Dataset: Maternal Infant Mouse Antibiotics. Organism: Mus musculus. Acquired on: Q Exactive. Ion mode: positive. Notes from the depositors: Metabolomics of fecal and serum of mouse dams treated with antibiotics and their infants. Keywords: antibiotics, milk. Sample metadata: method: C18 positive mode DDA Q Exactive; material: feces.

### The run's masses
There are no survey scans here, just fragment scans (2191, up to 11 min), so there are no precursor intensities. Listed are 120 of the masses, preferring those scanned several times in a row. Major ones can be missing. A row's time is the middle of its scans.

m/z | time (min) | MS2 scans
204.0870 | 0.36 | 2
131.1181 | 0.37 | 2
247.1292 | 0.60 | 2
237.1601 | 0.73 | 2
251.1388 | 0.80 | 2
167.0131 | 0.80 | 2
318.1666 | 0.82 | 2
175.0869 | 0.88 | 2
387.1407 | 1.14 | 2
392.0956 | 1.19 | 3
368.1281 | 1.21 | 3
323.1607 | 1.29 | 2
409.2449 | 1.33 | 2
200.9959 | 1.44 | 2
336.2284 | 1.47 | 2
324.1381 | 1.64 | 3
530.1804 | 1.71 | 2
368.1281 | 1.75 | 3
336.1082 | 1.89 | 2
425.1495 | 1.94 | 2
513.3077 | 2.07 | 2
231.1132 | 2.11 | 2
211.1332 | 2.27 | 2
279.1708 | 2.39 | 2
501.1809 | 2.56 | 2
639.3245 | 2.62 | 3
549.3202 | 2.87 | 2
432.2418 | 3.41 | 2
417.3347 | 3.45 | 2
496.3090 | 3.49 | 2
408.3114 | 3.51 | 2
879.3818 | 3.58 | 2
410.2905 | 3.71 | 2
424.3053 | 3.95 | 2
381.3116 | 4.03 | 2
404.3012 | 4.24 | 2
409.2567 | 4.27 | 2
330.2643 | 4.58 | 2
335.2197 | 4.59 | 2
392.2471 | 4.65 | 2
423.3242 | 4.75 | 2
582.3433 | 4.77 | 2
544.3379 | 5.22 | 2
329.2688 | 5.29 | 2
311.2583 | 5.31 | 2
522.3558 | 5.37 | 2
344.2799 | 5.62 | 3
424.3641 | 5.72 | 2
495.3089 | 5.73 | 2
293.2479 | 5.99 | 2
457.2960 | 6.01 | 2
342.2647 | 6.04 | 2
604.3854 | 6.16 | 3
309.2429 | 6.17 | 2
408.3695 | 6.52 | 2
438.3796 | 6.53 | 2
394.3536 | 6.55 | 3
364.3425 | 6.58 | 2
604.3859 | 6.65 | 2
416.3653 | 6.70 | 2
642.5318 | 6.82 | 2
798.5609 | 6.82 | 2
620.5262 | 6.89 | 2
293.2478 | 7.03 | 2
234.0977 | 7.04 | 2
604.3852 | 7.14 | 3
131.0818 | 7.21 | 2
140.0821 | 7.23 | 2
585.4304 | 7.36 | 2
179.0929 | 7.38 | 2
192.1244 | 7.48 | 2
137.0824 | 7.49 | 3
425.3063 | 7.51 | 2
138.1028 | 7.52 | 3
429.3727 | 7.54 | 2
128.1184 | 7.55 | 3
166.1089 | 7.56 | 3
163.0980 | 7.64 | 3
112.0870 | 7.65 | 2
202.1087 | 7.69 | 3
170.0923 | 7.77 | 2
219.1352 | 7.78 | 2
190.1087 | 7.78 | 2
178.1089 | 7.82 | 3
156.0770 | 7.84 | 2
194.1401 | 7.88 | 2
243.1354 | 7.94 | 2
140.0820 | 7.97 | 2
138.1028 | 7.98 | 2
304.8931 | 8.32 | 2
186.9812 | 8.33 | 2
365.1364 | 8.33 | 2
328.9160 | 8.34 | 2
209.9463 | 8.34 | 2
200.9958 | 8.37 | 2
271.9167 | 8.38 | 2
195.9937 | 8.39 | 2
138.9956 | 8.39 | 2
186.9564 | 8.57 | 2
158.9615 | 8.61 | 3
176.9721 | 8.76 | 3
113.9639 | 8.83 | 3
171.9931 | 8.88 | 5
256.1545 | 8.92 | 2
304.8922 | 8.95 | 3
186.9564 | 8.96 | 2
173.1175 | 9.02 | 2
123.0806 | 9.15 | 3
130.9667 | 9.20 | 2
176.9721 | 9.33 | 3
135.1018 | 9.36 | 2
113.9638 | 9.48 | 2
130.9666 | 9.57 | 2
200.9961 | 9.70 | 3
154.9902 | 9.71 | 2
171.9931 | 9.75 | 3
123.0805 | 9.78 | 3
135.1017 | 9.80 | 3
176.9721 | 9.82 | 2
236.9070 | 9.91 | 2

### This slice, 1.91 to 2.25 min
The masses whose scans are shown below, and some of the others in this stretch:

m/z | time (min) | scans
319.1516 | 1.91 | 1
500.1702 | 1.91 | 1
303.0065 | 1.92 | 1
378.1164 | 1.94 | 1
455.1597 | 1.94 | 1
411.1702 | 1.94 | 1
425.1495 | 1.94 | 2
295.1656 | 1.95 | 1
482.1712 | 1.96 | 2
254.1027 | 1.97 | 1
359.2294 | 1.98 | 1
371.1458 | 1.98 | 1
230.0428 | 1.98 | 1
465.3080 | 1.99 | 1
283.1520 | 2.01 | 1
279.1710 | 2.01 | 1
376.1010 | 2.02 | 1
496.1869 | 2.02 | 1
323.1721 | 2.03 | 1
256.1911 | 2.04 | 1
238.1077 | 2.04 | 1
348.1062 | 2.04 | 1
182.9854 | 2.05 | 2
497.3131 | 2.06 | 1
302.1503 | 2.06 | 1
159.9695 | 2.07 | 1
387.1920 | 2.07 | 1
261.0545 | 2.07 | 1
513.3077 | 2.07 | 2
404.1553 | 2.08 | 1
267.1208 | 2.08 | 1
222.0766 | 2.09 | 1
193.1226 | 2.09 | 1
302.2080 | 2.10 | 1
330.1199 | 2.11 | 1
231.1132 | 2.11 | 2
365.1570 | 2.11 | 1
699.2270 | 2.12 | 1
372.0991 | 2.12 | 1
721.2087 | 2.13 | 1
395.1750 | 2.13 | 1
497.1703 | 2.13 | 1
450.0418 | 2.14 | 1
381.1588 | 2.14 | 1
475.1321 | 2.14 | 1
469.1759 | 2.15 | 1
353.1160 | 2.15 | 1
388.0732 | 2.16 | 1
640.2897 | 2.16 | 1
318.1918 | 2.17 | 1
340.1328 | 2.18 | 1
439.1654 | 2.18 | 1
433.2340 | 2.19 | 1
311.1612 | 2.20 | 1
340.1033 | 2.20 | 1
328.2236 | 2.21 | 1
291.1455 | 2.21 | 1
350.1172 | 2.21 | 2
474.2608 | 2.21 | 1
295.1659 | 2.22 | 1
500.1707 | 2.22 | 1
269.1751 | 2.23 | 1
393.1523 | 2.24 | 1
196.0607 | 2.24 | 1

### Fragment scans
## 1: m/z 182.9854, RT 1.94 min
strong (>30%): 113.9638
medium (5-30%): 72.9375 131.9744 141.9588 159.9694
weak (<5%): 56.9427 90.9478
Likely inorganic or metal-containing ion. Confidence 0.80.

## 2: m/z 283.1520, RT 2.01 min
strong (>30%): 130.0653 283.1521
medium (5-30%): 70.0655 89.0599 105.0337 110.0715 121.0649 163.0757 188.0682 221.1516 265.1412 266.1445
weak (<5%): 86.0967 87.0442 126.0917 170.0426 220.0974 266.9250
Mass differences fit H2O to 265.1412. Tentative formulas, best first: C11H19N6O3+, score 0.64. If right, neutral C11H18N6O3, [M+H]+. Assuming C11H19N6O3+: peaks explained: 265.1412 C11H17N6O2+, 221.1516 C10H17N6+, 126.0917 C7H12NO+, 110.0715 C5H8N3+, 105.0337 C7H5O+, 87.0442 C4H7O2+, 86.0967 C5H12N+, 70.0655 C4H8N+. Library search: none.

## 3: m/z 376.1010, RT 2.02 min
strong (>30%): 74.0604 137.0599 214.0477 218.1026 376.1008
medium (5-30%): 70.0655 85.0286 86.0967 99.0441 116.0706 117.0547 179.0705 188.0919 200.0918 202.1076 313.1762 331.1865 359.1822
Mass differences fit C6H10O5 to 214.0477. Tentative formulas, best first: C11H23NO11P+, score 0.62; C16H19NNaO8+, score 0.29. Assuming C11H23NO11P+: fragments: 218.1026 C9H16NO5+, 214.0477 C5H13NO6P+, 202.1076 C9H16NO4+, 200.0918 C9H14NO4+, 188.0919 C8H14NO4+, 179.0705 C10H11O3+, 137.0599 C8H9O2+, 117.0547 C5H9O3+, 116.0706 C5H10NO2+, 99.0441 C5H7O2+, 86.0967 C5H12N+, 85.0286 C4H5O2+, 74.0604 C3H8NO+, 70.0655 C4H8N+. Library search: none.

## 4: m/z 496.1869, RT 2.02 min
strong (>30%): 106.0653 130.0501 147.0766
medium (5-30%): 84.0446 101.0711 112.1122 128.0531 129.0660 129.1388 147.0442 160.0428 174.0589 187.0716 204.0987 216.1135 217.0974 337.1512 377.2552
By mass alone: 147.0766 C5H11N2O3+, 130.0501 C5H8NO3+, 129.1388 C7H17N2+, 129.0660 C5H9N2O2+, 112.1122 C7H14N+, 106.0653 C7H8N+, 101.0711 C4H9N2O+, 84.0446 C4H6NO+. Often a marker: 84.0446 (glutamate or glutamine fragment); isomers are possible. Tentative formulas, best first: C21H30N5O7S+, score 0.25. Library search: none.

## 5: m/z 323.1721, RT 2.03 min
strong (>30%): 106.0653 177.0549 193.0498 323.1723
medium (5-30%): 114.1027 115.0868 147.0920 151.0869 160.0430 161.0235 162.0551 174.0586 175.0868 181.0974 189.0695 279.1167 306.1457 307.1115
Ion formula probably C15H23N4O4+. Confidence 0.70.
Annotated peaks: 323.1723 C15H23N4O4+ precursor; 306.1457 C15H20N3O4+; 193.0498 C10H9O4+; 181.0974 C9H13N2O2+; 177.0549 C10H9O3+; 175.0868 C10H11N2O+; 162.0551 C9H8NO2+; 161.0235 C9H5O3+; 151.0869 C8H11N2O+; 147.0920 C9H11N2+; 115.0868 C5H11N2O+; 114.1027 C5H12N3+; 106.0653 C7H8N+

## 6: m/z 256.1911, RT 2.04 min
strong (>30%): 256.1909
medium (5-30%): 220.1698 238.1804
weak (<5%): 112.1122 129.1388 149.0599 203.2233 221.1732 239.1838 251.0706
C14H26NO3+; most likely C14H25NO3 as [M+H]+. No structure assigned. Confidence 0.86.
Annotated peaks: 256.1909 C14H26NO3+ precursor; 238.1804 C14H24NO2+; 220.1698 C14H22NO+; 112.1122 C7H14N+

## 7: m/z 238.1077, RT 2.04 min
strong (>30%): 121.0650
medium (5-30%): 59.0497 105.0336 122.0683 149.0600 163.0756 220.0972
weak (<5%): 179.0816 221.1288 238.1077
[M+H]+ of C12H15NO4, probably 4-[2-(4-hydroxyphenyl)ethylamino]-4-oxobutanoic acid, O=C(O)CCC(=O)NCCc1ccc(O)cc1. Confidence 0.75. Likely class: Phenols.
Possible structures for C12H15NO4 [M+H]+ (probability): 4-[2-(4-hydroxyphenyl)ethylamino]-4-oxobutanoic acid, O=C(O)CCC(=O)NCCc1ccc(O)cc1: 75%; other: 25%
Annotated peaks: 238.1077 C12H16NO4+ precursor; 220.0972 C12H14NO3+; 163.0756 C10H11O2+; 149.0600 C9H9O2+; 121.0650 C8H9O+ (piece *CCc1ccc(O)cc1); 105.0336 C7H5O+; 59.0497 C3H7O+

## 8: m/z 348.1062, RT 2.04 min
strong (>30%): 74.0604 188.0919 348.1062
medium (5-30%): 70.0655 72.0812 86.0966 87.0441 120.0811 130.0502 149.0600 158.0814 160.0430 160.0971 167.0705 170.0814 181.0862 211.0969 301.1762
By mass alone: 170.0814 C8H12NO3+, 160.0971 C7H14NO3+, 158.0814 C7H12NO3+, 130.0502 C5H8NO3+, 120.0811 C8H10N+, 87.0441 C4H7O2+, 86.0966 C5H12N+, 74.0604 C3H8NO+, 72.0812 C4H10N+, 70.0655 C4H8N+. Often a marker: 86.0966 (leucine or isoleucine immonium); isomers are possible. Formula: undetermined. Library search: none.

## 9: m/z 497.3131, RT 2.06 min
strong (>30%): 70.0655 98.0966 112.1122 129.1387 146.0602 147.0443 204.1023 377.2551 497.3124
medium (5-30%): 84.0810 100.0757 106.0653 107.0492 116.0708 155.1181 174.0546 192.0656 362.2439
C28H41N4O4+; most likely C28H40N4O4 as [M+H]+. No structure assigned. Confidence 0.89.
Possible structures for C28H40N4O4 [M+H]+ (probability): O=C1CC(c2ccc(O)cc2)NCCCNCCCCN(C(=O)CCc2ccc(O)cc2)CCCN1 (in silico): 20%; other: 80%
Annotated peaks: 497.3124 C28H41N4O4+ precursor; 377.2551 C20H33N4O3+; 362.2439 C20H32N3O3+; 204.1023 C12H14NO2+; 192.0656 C10H10NO3+; 174.0546 C10H8NO2+; 155.1181 C8H15N2O+; 147.0443 C9H7O2+; 146.0602 C9H8NO+; 129.1387 C7H17N2+; 116.0708 C5H10NO2+; 112.1122 C7H14N+; 107.0492 C7H7O+; 106.0653 C7H8N+; 100.0757 C5H10NO+; 98.0966 C6H12N+; 84.0810 C5H10N+; 70.0655 C4H8N+

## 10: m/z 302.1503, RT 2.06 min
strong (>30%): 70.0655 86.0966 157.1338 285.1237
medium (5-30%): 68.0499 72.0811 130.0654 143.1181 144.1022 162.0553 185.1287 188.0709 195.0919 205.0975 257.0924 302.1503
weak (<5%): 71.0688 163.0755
Likely prolyltryptophan, O=C(O)C(Cc1c[nH]c2ccccc12)NC(=O)C1CCCN1 or a close isomer (C16H19N3O3, [M+H]+). Confidence 0.71. Likely class: Carboxylic acids and derivatives.
Annotated peaks: 302.1503 C16H20N3O3+ precursor; 285.1237 C16H17N2O3+; 257.0924 C14H13N2O3+; 205.0975 C11H13N2O2+; 195.0919 C13H11N2+; 188.0709 C11H10NO2+; 162.0553 C9H8NO2+; 144.1022 C7H14NO2+; 143.1181 C7H15N2O+; 130.0654 C9H8N+; 86.0966 C5H12N+; 72.0811 C4H10N+; 70.0655 C4H8N+; 68.0499 C4H6N+

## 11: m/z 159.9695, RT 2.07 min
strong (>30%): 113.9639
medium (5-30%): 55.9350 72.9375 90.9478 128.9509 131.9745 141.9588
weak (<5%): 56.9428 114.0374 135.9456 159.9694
Likely inorganic or metal-containing ion. Confidence 0.80.

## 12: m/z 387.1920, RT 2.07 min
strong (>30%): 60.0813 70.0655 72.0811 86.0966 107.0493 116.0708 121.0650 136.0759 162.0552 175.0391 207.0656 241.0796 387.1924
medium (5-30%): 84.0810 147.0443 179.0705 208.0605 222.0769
C21H27N2O5+; most likely C21H27N2O5 as [M]+. No structure assigned. Confidence 0.85.
Possible structures for C21H27N2O5 [M]+ (probability): C[N+](C)(C)C(Cc1ccc(O)cc1)C(=O)NC(Cc1ccc(O)cc1)C(=O)O (in silico): 22%; other: 78%
Annotated peaks: 387.1924 C21H27N2O5+ precursor; 222.0769 C11H12NO4+; 208.0605 C10H10NO4+; 207.0656 C11H11O4+; 179.0705 C10H11O3+; 175.0391 C10H7O3+; 162.0552 C9H8NO2+; 147.0443 C9H7O2+; 136.0759 C8H10NO+; 121.0650 C8H9O+; 116.0708 C5H10NO2+; 107.0493 C7H7O+; 86.0966 C5H12N+; 84.0810 C5H10N+; 72.0811 C4H10N+; 70.0655 C4H8N+; 60.0813 C3H10N+

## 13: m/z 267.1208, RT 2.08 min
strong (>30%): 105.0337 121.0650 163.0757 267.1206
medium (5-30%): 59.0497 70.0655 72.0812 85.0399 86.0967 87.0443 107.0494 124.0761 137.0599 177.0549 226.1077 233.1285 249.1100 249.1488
Mass differences fit H2O to 249.1100. By mass alone: 124.0761 C7H10NO+, 87.0443 C4H7O2+, 86.0967 C5H12N+, 85.0399 C3H5N2O+, 72.0812 C4H10N+, 70.0655 C4H8N+, 59.0497 C3H7O+. Formula: undetermined. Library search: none.

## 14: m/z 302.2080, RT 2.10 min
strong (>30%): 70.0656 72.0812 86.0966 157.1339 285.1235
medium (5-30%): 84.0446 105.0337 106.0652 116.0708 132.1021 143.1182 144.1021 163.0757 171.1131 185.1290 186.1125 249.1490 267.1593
C14H28N3O4+; most likely C14H27N3O4 as [M+H]+. No structure assigned. This scan alone may not settle the call. Confidence 0.90.
Annotated peaks: 186.1125 C9H16NO3+; 185.1290 C9H17N2O2+; 171.1131 C8H15N2O2+; 163.0757 C10H11O2+; 157.1339 C8H17N2O+; 144.1021 C7H14NO2+; 143.1182 C7H15N2O+; 132.1021 C6H14NO2+; 116.0708 C5H10NO2+; 106.0652 C7H8N+; 105.0337 C7H5O+; 86.0966 C5H12N+; 84.0446 C4H6NO+; 72.0812 C4H10N+; 70.0656 C4H8N+

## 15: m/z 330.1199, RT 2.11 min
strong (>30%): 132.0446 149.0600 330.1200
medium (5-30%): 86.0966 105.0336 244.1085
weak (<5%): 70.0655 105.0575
Ion formula probably C15H16N5O4+. Confidence 0.70.
Annotated peaks: 330.1200 C15H16N5O4+ precursor; 244.1085 C13H14N3O2+; 149.0600 C9H9O2+; 132.0446 C8H6NO+; 105.0336 C7H5O+; 70.0655 C4H8N+

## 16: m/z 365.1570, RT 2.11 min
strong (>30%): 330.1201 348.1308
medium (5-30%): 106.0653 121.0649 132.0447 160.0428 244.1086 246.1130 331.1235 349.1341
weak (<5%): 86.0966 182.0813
Ion formula probably C15H21N6O5+. Confidence 0.71.
Annotated peaks: 348.1308 C15H18N5O5+; 330.1201 C15H16N5O4+; 244.1086 C13H14N3O2+; 132.0447 C8H6NO+; 121.0649 C8H9O+; 106.0653 C7H8N+; 86.0966 C5H12N+

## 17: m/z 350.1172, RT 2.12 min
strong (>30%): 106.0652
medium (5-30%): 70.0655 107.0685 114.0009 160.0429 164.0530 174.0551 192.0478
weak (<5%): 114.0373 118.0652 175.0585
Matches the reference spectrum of Ampicillin. Formula C16H19N3O4S, ion [M+H]+, structure CC1(C)SC2C(NC(=O)C(N)c3ccccc3)C(=O)N2C1C(=O)O. Belongs to Lactams.
Annotated peaks: 192.0478 C10H10NOS+; 174.0551 C10H8NO2+; 164.0530 C9H10NS+; 160.0429 C6H10NO2S+; 118.0652 C8H8N+; 114.0373 C5H8NS+; 114.0009 C4H4NOS+; 106.0652 C7H8N+ (piece *C(N)c1ccccc1); 70.0655 C4H8N+

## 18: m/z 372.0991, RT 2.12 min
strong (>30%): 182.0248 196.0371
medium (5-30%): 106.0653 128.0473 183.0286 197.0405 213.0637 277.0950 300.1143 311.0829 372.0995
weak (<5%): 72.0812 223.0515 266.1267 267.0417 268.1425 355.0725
C16H19N3O4S, seen as [M+Na]+. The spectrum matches Ampicillin, CC1(C)SC2C(NC(=O)C(N)c3ccccc3)C(=O)N2C1C(=O)O (MSI level 2). Class: Organoheterocyclic compounds / Lactams.
Annotated peaks: 372.0995 C16H19N3NaO4S+ precursor; 355.0725 C16H16N2NaO4S+; 311.0829 C15H16N2NaO2S+; 300.1143 C14H19N3NaOS+; 277.0950 C15H14N2NaO2+; 268.1425 C14H19N3NaO+; 267.0417 C9H12N2NaO4S+; 266.1267 C14H17N3NaO+; 213.0637 C10H10N2NaO2+; 196.0371 C10H7NNaO2+; 128.0473 C7H7NNa+; 106.0653 C7H8N+ (piece *C(N)c1ccccc1)

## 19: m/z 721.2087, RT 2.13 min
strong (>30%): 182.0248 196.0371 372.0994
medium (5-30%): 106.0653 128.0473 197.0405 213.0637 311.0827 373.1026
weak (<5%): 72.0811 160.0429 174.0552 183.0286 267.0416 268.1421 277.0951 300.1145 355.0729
Appears at about the same time as scan 18, and together they fit one molecule, C16H19N3O4S, as [M+Na]+ there and [2M+Na]+ here. That would make the ion C32H38N6NaO8S2+.
Annotated peaks: 268.1421 C14H19N3NaO+; 213.0637 C10H10N2NaO2+; 196.0371 C10H7NNaO2+; 128.0473 C7H7NNa+; 106.0653 C7H8N+

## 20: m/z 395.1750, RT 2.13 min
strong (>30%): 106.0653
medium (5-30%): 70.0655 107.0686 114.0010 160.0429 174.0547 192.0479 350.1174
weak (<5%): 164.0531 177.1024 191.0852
C18H27N4O4S+; most likely C18H26N4O4S as [M+H]+. No structure assigned. Confidence 0.81.
Possible structures for C18H26N4O4S [M+H]+ (probability): CCNC(=O)C(NC(=O)C(N)c1ccccc1)C1NC(C(=O)O)C(C)(C)S1 (in silico): 17%; other: 83%
Annotated peaks: 350.1174 C16H20N3O4S+; 192.0479 C10H10NOS+; 174.0547 C10H8NO2+; 164.0531 C9H10NS+; 160.0429 C6H10NO2S+; 114.0010 C4H4NOS+; 106.0653 C7H8N+; 70.0655 C4H8N+

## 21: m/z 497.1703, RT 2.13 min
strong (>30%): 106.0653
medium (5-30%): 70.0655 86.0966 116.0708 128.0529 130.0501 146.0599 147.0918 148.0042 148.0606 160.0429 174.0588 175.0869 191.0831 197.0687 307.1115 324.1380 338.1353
C21H29N4O8S+; most likely C21H28N4O8S as [M+H]+. No structure assigned. Confidence 0.74.
Possible structures for C21H28N4O8S [M+H]+ (probability): CC1(C)SC(CNC(=O)C(NC(=O)NC(CCC(=O)O)C(=O)O)c2ccccc2)NC1C(=O)O (in silico): 11%; CC1(C)SC(C(NC(=O)C(N)c2ccccc2)C(=O)NC(CCC(=O)O)C(=O)O)NC1C(=O)O (in silico): 3%; CC1(C)SC(C(NC(=O)C(NC(=O)CCC(N)C(=O)O)c2ccccc2)C(=O)O)NC1C(=O)O (in silico): 3%; other: 83%
Annotated peaks: 338.1353 C15H20N3O6+; 324.1380 C15H22N3O3S+; 307.1115 C15H19N2O3S+; 197.0687 C9H11NO4+•; 175.0869 C10H11N2O+; 174.0588 C7H12NO2S+; 160.0429 C6H10NO2S+; 148.0606 C5H10NO4+; 147.0918 C9H11N2+; 146.0599 C9H8NO+; 130.0501 C5H8NO3+; 128.0529 C6H10NS+; 116.0708 C5H10NO2+; 106.0653 C7H8N+; 86.0966 C5H12N+; 70.0655 C4H8N+

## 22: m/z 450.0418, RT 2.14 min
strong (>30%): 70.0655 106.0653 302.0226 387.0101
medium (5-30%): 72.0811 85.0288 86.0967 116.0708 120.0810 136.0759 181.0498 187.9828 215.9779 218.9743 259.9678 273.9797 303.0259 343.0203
Tentative formulas, best first: C17H12N3O12+, score 0.71. Assuming C17H12N3O12+: fragments: 273.9797 C3H4N3O12+, 85.0288 C4H5O2+. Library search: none.

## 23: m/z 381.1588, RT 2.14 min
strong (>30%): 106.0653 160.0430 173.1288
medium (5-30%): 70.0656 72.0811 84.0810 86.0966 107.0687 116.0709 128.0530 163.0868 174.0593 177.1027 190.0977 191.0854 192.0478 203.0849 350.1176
Ion formula probably C17H25N4O4S+. Another ion of the same compound would help confirm this. Confidence 0.58.
Annotated peaks: 350.1176 C16H20N3O4S+; 192.0478 C10H10NOS+; 190.0977 C10H12N3O+; 177.1027 C10H13N2O+; 174.0593 C7H12NO2S+; 173.1288 C8H17N2O2+; 163.0868 C9H11N2O+; 160.0430 C6H10NO2S+; 128.0530 C6H10NS+; 116.0709 C5H10NO2+; 106.0653 C7H8N+; 86.0966 C5H12N+; 84.0810 C5H10N+; 72.0811 C4H10N+; 70.0656 C4H8N+

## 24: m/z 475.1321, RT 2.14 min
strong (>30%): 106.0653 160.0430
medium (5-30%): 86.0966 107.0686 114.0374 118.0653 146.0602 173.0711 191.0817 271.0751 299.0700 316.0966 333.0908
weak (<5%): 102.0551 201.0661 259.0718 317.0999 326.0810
C18H27N4O7S2+; most likely C18H26N4O7S2 as [M+H]+. No structure assigned. Confidence 0.89.
Possible structures for C18H26N4O7S2 [M+H]+ (probability): CC1(C)SC(C(NC(=O)C(N)c2ccccc2)C(=O)NCCS(=O)(=O)O)NC1C(=O)O (in silico): 21%; other: 79%
Annotated peaks: 316.0966 C12H18N3O5S+; 299.0700 C12H15N2O5S+; 271.0751 C11H15N2O4S+; 191.0817 C10H11N2O2+; 173.0711 C10H9N2O+; 160.0430 C6H10NO2S+; 146.0602 C9H8NO+; 118.0653 C8H8N+; 114.0374 C5H8NS+; 106.0653 C7H8N+; 86.0966 C5H12N+

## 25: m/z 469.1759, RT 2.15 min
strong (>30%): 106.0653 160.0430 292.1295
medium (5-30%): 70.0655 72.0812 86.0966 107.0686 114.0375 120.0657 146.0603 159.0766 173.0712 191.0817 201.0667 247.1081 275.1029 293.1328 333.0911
C20H29N4O7S+; most likely C20H28N4O7S as [M+H]+. No structure assigned. Confidence 0.97. Likely class: Carboxylic acids and derivatives.
Possible structures for C20H28N4O7S [M+H]+ (probability): CC(O)C(NC(=O)C(NC(=O)C(N)c1ccccc1)C1NC(C(=O)O)C(C)(C)S1)C(=O)O (in silico): 22%; other: 78%
Annotated peaks: 333.0911 C16H17N2O4S+; 292.1295 C14H18N3O4+; 247.1081 C13H15N2O3+; 201.0667 C11H9N2O2+; 191.0817 C10H11N2O2+; 173.0712 C10H9N2O+; 160.0430 C6H10NO2S+; 159.0766 C6H11N2O3+; 146.0603 C9H8NO+; 120.0657 C4H10NO3+; 114.0375 C5H8NS+; 106.0653 C7H8N+; 86.0966 C5H12N+; 72.0812 C4H10N+; 70.0655 C4H8N+

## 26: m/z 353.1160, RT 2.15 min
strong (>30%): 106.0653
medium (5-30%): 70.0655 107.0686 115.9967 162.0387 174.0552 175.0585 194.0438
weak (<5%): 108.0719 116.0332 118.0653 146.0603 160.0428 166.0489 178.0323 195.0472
By mass alone: 106.0653 C7H8N+, 70.0655 C4H8N+. Formula: undetermined. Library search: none.

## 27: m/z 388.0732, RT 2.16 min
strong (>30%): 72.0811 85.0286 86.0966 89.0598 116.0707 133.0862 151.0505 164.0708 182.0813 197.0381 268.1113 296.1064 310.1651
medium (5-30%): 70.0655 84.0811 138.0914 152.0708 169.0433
Comes out with scan 17, and together they fit one molecule, C16H19N3O4S, as [M+H]+ there and [M+K]+ here. From this scan alone: By mass alone: 152.0708 C8H10NO2+, 138.0914 C8H12NO+, 133.0862 C6H13O3+, 116.0707 C5H10NO2+, 89.0598 C4H9O2+, 86.0966 C5H12N+, 85.0286 C4H5O2+, 84.0811 C5H10N+, 72.0811 C4H10N+, 70.0655 C4H8N+. Often a marker: 133.0862 (polyethylene glycol unit), 89.0598 (polyethylene glycol unit), 86.0966 (leucine or isoleucine immonium); isomers are possible. Tentative formulas, best first: C15H19ClN3O5S+, score 0.34. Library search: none.

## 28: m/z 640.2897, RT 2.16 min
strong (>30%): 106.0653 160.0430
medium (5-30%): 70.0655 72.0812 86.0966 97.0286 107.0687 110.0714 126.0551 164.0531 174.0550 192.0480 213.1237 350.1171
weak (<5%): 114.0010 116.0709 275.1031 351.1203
By mass alone: 126.0551 C6H8NO2+, 110.0714 C5H8N3+, 106.0653 C7H8N+, 97.0286 C5H5O2+, 86.0966 C5H12N+, 72.0812 C4H10N+, 70.0655 C4H8N+. Often a marker: 70.0655 (proline immonium); isomers are possible. Formula: undetermined. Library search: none.

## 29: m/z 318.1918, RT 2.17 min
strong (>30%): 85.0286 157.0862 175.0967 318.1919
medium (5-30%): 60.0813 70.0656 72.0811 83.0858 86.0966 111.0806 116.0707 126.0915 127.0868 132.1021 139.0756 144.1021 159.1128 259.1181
Lipid: CAR 8:1;O2 (C15H27NO6, [M+H]+). Only the carbons, unsaturation and extra oxygens of the chain are known.
Annotated peaks: 318.1919 C15H28NO6+ precursor; 259.1181 C12H19O6+; 175.0967 C8H15O4+; 157.0862 C8H13O3+; 144.1021 C7H14NO2+; 139.0756 C8H11O2+; 132.1021 C6H14NO2+; 126.0915 C7H12NO+; 116.0707 C5H10NO2+; 111.0806 C7H11O+; 86.0966 C5H12N+; 85.0286 C4H5O2+; 83.0858 C6H11+; 72.0811 C4H10N+; 70.0656 C4H8N+; 60.0813 C3H10N+

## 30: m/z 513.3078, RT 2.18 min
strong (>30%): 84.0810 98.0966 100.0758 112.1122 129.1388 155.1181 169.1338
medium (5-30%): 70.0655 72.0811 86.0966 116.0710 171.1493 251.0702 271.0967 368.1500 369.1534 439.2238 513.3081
By mass alone: 171.1493 C9H19N2O+, 169.1338 C9H17N2O+, 155.1181 C8H15N2O+, 129.1388 C7H17N2+, 116.0710 C5H10NO2+, 112.1122 C7H14N+, 100.0758 C5H10NO+, 98.0966 C6H12N+, 86.0966 C5H12N+, 84.0810 C5H10N+, 72.0811 C4H10N+, 70.0655 C4H8N+. Often a marker: 84.0810 (lysine or pipecolate immonium), 70.0655 (proline immonium); isomers are possible. Tentative formulas, best first: C28H41N4O5+, score 0.30. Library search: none.

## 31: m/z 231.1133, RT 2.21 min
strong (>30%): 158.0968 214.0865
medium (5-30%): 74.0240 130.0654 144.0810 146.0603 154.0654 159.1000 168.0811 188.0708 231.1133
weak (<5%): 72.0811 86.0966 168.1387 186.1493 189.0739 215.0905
C13H14N2O2, seen as [M+H]+. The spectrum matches Tetrahydroharman-3-carboxylic acid, CC1NC(C(=O)O)Cc2c1[nH]c1ccccc21 (MSI level 2). A positional isomer or stereoisomer could give the same spectrum. Class: Alkaloids and derivatives > Harmala alkaloids.
Annotated peaks: 231.1133 C13H15N2O2+ precursor; 214.0865 C13H12NO2+; 188.0708 C11H10NO2+; 168.0811 C12H10N+; 158.0968 C11H12N+; 154.0654 C11H8N+; 146.0603 C9H8NO+; 144.0810 C10H10N+; 130.0654 C9H8N+ indolylmethyl (quinolinium); 74.0240 C2H4NO2+

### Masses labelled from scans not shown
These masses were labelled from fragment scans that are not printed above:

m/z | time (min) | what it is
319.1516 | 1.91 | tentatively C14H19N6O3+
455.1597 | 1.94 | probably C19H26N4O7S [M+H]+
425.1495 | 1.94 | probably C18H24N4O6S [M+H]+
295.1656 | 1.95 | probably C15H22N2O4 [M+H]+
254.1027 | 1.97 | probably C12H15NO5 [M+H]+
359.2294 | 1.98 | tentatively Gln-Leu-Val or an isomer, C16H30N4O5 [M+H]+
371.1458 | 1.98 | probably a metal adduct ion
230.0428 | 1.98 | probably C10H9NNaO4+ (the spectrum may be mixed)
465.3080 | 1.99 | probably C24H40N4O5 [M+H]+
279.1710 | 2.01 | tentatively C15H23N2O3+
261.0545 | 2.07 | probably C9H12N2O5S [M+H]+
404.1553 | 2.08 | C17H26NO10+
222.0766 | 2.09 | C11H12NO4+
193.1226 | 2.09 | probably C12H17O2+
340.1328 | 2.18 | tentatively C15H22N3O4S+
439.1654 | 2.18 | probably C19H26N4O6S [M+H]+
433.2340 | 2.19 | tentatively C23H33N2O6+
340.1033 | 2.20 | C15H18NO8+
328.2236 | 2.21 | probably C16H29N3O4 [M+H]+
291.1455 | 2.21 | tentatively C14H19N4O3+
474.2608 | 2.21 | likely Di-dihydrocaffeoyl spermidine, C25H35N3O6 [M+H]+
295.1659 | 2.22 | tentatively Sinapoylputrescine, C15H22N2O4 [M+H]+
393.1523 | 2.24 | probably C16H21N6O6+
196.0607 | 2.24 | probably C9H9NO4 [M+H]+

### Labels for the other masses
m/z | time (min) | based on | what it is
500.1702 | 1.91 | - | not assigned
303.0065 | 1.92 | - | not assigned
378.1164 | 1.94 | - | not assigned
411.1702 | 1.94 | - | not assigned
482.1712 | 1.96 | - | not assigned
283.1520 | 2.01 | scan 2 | not assigned
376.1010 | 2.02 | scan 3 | not assigned
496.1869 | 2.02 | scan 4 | not assigned
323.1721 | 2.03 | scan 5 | tentatively C15H23N4O4+
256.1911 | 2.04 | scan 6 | probably C14H25NO3 [M+H]+
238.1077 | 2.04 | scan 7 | likely 4-[2-(4-hydroxyphenyl)ethylamino]-4-oxobutanoic acid, C12H15NO4 [M+H]+
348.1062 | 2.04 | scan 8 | not assigned
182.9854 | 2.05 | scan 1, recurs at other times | probably an inorganic or metal-containing ion (perhaps background, or a peak's tail)
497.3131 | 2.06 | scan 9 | probably C28H40N4O4 [M+H]+
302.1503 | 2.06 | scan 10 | likely prolyltryptophan or an isomer, C16H19N3O3 [M+H]+
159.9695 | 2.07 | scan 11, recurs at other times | probably an inorganic or metal-containing ion (perhaps background, or a peak's tail)
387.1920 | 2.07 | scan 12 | probably C21H27N2O5 [M]+
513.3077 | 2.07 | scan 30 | not assigned
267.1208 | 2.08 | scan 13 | not assigned
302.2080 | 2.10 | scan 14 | probably C14H27N3O4 [M+H]+
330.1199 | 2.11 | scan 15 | tentatively C15H16N5O4+
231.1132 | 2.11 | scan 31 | putatively Tetrahydroharman-3-carboxylic acid, C13H14N2O2 [M+H]+
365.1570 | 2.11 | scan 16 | tentatively C15H21N6O5+
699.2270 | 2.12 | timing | probably [2M+H]+ of the molecule that gives 372.0991 (putatively Ampicillin)
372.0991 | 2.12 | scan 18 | putatively Ampicillin, C16H19N3O4S [M+Na]+
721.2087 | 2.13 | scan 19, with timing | probably [2M+Na]+ of the molecule that gives 372.0991 (putatively Ampicillin)
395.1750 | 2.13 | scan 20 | probably C18H26N4O4S [M+H]+
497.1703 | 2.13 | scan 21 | probably C21H28N4O8S [M+H]+
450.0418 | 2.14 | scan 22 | not assigned
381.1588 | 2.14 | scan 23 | tentatively C17H25N4O4S+
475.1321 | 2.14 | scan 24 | probably C18H26N4O7S2 [M+H]+
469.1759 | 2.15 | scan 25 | probably C20H28N4O7S [M+H]+
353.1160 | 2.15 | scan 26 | not assigned
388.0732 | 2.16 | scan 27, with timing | probably [M+K]+ of the molecule that gives 350.1172 (putatively Ampicillin)
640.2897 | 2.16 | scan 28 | not assigned
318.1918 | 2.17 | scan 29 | CAR 8:1;O2, C15H27NO6 [M+H]+
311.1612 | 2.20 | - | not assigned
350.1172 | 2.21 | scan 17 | putatively Ampicillin, C16H19N3O4S [M+H]+
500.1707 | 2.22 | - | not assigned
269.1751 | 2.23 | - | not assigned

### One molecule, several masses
- At 2.12 min, 3 masses probably come from one molecule, putatively Ampicillin (C16H19N3O4S): 372.0991 [M+Na]+, 699.2270 [2M+H]+ and 721.2087 [2M+Na]+.
- At 2.21 min, 2 masses probably come from one molecule, putatively Ampicillin (C16H19N3O4S): 350.1172 [M+H]+ and 388.0732 [M+K]+.